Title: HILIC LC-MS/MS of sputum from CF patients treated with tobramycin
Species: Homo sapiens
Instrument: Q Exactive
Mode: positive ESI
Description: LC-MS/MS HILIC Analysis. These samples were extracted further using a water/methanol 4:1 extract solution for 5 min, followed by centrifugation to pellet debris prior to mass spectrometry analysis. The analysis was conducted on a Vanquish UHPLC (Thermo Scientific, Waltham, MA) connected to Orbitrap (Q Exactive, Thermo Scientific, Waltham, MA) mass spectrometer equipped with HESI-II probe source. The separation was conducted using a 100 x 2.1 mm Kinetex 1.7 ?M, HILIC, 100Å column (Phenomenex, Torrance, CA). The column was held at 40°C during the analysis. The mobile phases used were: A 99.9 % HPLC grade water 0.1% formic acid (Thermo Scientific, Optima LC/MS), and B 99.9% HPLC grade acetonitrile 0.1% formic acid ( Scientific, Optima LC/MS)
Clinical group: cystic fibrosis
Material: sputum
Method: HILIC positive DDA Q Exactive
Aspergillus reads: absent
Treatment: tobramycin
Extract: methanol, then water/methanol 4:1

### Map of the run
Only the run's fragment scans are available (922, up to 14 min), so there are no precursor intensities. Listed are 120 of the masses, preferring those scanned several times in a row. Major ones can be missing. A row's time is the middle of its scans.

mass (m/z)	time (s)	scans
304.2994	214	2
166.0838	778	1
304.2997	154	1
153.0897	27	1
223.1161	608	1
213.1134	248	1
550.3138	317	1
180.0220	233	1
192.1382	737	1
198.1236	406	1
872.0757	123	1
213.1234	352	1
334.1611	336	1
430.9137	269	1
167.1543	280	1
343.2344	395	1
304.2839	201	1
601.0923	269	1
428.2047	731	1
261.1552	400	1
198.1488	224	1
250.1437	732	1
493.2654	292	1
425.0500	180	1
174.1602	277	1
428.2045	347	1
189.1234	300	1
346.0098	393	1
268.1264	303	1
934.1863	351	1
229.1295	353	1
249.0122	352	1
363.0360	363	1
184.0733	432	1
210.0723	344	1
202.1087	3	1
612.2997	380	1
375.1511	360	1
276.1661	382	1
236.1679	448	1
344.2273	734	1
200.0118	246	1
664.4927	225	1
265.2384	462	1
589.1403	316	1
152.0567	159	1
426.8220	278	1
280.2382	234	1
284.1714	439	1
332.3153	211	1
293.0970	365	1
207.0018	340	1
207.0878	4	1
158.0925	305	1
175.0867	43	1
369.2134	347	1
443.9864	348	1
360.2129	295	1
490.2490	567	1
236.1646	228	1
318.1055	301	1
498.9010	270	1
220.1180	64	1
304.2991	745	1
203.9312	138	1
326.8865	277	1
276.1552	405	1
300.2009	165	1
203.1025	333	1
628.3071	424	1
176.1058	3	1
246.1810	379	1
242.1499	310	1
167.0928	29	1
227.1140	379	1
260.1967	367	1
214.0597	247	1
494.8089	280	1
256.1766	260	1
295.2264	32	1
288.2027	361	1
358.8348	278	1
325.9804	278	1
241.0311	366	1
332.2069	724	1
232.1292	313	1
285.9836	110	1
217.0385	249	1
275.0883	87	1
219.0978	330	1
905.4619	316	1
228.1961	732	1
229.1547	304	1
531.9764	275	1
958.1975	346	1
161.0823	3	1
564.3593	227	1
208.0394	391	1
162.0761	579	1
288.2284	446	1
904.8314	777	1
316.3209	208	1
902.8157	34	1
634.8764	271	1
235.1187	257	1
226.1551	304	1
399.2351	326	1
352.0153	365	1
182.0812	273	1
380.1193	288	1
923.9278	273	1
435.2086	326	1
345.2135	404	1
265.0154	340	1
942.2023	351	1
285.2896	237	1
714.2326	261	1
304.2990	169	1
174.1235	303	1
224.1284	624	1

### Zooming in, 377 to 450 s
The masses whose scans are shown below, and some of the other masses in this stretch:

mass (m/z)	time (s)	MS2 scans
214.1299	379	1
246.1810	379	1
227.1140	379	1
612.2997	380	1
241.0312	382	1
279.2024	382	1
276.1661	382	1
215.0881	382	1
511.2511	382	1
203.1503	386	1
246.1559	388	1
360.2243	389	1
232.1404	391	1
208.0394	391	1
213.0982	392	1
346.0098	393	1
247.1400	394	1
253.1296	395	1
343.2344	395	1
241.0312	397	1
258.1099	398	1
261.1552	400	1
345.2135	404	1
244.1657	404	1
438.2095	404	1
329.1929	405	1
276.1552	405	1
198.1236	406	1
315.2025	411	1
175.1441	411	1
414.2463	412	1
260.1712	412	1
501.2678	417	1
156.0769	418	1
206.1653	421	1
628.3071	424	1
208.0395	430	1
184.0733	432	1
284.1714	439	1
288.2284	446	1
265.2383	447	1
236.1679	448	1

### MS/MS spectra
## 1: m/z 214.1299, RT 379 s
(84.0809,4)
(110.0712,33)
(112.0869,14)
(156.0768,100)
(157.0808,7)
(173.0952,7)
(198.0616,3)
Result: By mass alone: 112.0869 C5H10N3+, 110.0712 C5H8N3+. Possible markers: 110.0712 (histidine immonium). Ranked ion formulas (unconfirmed): C8H16N5O2+, score 0.59. If right, neutral C8H15N5O2, [M+H]+.

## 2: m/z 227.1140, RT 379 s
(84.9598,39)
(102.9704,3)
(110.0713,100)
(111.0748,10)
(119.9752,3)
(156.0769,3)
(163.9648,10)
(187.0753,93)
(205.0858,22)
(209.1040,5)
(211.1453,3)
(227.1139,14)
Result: Best ion formula, uncertain: C9H15N4O3+. The call may need more than this one scan. Some main peaks are unassigned, so the spectrum may be mixed.

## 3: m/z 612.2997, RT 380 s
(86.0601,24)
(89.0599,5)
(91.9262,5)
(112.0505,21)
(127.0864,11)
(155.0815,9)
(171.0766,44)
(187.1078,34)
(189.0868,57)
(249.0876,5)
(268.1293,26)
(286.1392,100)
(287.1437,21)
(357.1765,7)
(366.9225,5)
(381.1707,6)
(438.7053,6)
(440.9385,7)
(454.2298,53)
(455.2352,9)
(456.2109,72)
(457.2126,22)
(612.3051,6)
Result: By mass alone: 171.0766 C7H11N2O3+, 155.0815 C7H11N2O2+, 112.0505 C4H6N3O+, 86.0601 C4H8NO+.

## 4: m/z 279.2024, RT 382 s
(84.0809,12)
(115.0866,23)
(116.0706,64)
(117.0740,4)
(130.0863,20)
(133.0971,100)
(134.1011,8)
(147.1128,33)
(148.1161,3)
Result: By mass alone: 147.1128 C6H15N2O2+, 133.0971 C5H13N2O2+, 130.0863 C6H12NO2+, 116.0706 C5H10NO2+, 115.0866 C5H11N2O+. Ranked ion formulas (unconfirmed): C11H27N4O4+, score 0.64. If right, neutral C11H26N4O4, [M+H]+.

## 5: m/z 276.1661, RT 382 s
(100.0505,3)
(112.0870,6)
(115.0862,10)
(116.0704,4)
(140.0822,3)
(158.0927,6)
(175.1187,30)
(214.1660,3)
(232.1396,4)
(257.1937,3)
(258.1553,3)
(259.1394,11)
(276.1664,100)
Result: Likely formula C10H21N5O4 ([M+H]+, ion C10H22N5O4+). (p = 0.96). Class: Carboxylic acids and derivatives.
Structure candidates for C10H21N5O4 [M+H]+, most likely first: CC(O)C(N)C(=O)NC(CCCN=C(N)N)C(=O)O 0.27; Arginylthreonine, CC(O)C(NC(=O)C(N)CCCNC(=N)N)C(=O)O 0.07; something else 0.66

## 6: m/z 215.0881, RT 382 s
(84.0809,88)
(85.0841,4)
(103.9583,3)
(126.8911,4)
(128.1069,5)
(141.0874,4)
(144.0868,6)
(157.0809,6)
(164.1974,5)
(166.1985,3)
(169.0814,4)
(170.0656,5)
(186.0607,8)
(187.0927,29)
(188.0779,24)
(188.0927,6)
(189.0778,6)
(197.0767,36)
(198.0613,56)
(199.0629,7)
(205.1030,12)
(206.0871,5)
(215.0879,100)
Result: Neutral losses: NH3 to 198.0613, H2O to 197.0767, HCN to 188.0779, CO to 187.0927.

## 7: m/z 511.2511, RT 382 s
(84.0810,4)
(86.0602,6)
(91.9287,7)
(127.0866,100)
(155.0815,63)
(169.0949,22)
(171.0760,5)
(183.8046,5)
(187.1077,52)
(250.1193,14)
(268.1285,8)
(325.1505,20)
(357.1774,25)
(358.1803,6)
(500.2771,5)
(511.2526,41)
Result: Likely formula C22H34N6O8 ([M+H]+, ion C22H35N6O8+). (p = 0.99). Class: Polypeptides.
Structure candidates for C22H34N6O8 [M+H]+, most likely first: CC(NC(=O)C1CCCN1C(=O)CNC(=O)C1CC(O)CN1C(=O)C1CCCN1C(=O)CN)C(=O)O 0.44; something else 0.56

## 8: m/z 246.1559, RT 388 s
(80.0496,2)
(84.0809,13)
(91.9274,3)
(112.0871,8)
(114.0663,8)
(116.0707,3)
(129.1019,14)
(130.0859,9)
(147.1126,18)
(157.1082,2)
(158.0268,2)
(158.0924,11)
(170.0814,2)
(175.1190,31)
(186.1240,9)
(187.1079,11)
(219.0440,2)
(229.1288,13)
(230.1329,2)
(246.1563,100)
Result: Likely formula C9H19N5O3 ([M+H]+, ion C9H20N5O3+). (p = 0.98). Class: Carboxylic acids and derivatives.
Structure candidates for C9H19N5O3 [M+H]+, most likely first: alanylarginine, CC(N)C(=O)NC(CCCN=C(N)N)C(=O)O 0.08; Arginylalanine, CC(NC(=O)C(N)CCCNC(=N)N)C(=O)O 0.08; something else 0.84

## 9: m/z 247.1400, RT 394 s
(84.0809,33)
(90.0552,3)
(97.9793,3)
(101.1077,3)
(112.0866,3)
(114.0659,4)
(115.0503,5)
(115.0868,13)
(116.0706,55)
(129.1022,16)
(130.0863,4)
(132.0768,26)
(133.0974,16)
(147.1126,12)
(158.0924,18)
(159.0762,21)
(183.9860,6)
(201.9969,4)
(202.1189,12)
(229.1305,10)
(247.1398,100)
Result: Likely formula C9H18N4O4 ([M+H]+, ion C9H19N4O4+). (p = 0.97). Class: Carboxylic acids and derivatives.
Structure candidates for C9H18N4O4 [M+H]+, most likely first: N-omega-carboxyethyl-arginine, CC(NC(N)=NCCCC(N)C(=O)O)C(=O)O 0.26; N=C(NCCCC(N)C(=O)O)NCCC(=O)O (in silico) 0.03; something else 0.71

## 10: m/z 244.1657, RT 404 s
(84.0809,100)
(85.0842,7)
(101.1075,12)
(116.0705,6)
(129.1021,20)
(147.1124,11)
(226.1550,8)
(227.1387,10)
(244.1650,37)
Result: The ion is C11H22N3O3+. (p = 1.00) Class: Carboxylic acids and derivatives.

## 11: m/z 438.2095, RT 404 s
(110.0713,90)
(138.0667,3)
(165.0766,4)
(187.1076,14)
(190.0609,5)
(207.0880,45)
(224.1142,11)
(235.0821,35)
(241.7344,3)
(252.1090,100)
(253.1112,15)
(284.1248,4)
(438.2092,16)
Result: Likely formula C18H27N7O6 ([M+H]+, ion C18H28N7O6+). (p = 1.00). Class: Polypeptides.
Structure candidates for C18H27N7O6 [M+H]+, most likely first: CC(NC(=O)C1CCCN1C(=O)C(CC(N)=O)NC(=O)C(N)Cc1cnc[nH]1)C(=O)O (in silico) 0.22; something else 0.78

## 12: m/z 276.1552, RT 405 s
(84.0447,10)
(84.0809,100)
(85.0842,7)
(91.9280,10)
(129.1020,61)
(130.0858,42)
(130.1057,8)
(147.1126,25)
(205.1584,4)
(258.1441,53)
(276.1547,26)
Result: Likely formula C11H21N3O5 ([M+H]+, ion C11H22N3O5+). (p = 0.95). Class: Carboxylic acids and derivatives.
Structure candidates for C11H21N3O5 [M+H]+, most likely first: H-Glu-Lys-OH, NCCCCC(NC(=O)C(N)CCC(=O)O)C(=O)O 0.44; gamma-Glutamyllysine, NCCCCC(NC(=O)CCC(N)C(=O)O)C(=O)O 0.20; lysylglutamic acid, NCCCCC(N)C(=O)NC(CCC(=O)O)C(=O)O 0.11; something else 0.25

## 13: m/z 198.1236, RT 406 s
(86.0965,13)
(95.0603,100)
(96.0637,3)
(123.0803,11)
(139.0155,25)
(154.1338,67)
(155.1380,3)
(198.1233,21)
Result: The ion is C9H16N3O2+. (p = 0.96).
Structure candidates for C9H15N3O2 [M+H]+, most likely first: Hercynine, C[N+](C)(C)C(Cc1cnc[nH]1)C(=O)[O-] 0.38; something else 0.62

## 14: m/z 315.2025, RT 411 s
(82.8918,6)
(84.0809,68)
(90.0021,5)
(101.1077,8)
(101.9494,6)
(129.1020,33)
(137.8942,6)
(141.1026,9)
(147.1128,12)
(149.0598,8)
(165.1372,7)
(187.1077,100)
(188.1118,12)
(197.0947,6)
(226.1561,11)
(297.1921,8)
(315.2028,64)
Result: Likely formula C14H26N4O4 ([M+H]+, ion C14H27N4O4+). (p = 0.98).
Structure candidates for C14H26N4O4 [M+H]+, most likely first: Lys-Pro-Ala, CC(NC(=O)C1CCCN1C(=O)C(N)CCCCN)C(=O)O 0.38; something else 0.62

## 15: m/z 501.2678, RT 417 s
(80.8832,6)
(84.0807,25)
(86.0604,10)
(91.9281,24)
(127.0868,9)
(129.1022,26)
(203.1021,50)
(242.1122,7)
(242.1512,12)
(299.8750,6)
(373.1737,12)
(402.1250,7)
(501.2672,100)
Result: By mass alone: 127.0868 C6H11N2O+, 86.0604 C4H8NO+, 84.0807 C5H10N+. Possible markers: 84.0807 (lysine or pipecolate immonium).

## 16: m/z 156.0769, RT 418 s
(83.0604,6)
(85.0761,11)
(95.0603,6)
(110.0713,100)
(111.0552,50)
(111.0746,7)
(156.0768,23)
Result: Neutral losses: CH3NO to 111.0552, CH2O2 to 110.0713. [M+H]+ of C6H9N3O2, probably histidine, NC(Cc1c[nH]cn1)C(=O)O. (p = 0.88). Class: Carboxylic acids and derivatives.
Structure candidates for C6H9N3O2 [M+H]+, most likely first: histidine, NC(Cc1c[nH]cn1)C(=O)O 0.88; something else 0.12

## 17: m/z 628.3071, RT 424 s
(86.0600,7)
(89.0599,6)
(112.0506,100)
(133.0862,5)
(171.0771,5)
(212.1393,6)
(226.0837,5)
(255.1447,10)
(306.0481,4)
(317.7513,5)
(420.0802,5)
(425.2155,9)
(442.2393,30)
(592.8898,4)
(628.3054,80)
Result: By mass alone: 89.0599 C4H9O2+, 86.0600 C4H8NO+.

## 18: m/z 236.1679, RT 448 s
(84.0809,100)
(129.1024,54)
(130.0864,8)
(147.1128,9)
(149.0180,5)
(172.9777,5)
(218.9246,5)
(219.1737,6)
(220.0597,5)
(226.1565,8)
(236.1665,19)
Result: Not annotated.

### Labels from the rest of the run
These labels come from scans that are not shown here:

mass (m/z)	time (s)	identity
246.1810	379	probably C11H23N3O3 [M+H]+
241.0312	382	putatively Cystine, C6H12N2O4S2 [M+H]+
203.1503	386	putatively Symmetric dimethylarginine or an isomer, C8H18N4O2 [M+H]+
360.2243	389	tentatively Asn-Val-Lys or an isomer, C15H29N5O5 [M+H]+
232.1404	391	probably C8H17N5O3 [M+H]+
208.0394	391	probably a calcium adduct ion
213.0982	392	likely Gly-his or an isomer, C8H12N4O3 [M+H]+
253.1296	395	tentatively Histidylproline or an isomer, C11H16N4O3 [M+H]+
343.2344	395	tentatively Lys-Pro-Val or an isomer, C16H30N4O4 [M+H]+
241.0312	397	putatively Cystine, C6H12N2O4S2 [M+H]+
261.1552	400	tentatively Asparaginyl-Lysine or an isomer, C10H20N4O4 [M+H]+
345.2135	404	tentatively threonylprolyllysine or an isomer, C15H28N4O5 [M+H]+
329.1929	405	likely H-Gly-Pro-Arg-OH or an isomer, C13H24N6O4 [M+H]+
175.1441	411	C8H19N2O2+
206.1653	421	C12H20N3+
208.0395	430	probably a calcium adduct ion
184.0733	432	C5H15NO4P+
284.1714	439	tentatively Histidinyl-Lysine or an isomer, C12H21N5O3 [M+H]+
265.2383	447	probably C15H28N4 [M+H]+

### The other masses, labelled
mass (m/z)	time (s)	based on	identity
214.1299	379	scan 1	unknown
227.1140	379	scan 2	tentatively C9H15N4O3+ (the spectrum may be mixed)
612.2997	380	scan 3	unknown
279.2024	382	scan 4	unknown
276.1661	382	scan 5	probably C10H21N5O4 [M+H]+
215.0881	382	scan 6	unknown
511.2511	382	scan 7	probably C22H34N6O8 [M+H]+
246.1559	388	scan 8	probably C9H19N5O3 [M+H]+
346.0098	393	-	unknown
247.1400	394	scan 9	probably C9H18N4O4 [M+H]+
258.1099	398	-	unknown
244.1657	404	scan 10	C11H22N3O3+
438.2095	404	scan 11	probably C18H27N7O6 [M+H]+
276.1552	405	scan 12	probably C11H21N3O5 [M+H]+
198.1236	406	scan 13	C9H16N3O2+
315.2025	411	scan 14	probably C14H26N4O4 [M+H]+
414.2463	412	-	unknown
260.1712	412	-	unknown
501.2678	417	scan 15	unknown
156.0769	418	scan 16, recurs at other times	likely histidine, C6H9N3O2 [M+H]+ (perhaps background, or a peak's tail)
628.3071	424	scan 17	unknown
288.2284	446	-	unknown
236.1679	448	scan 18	unknown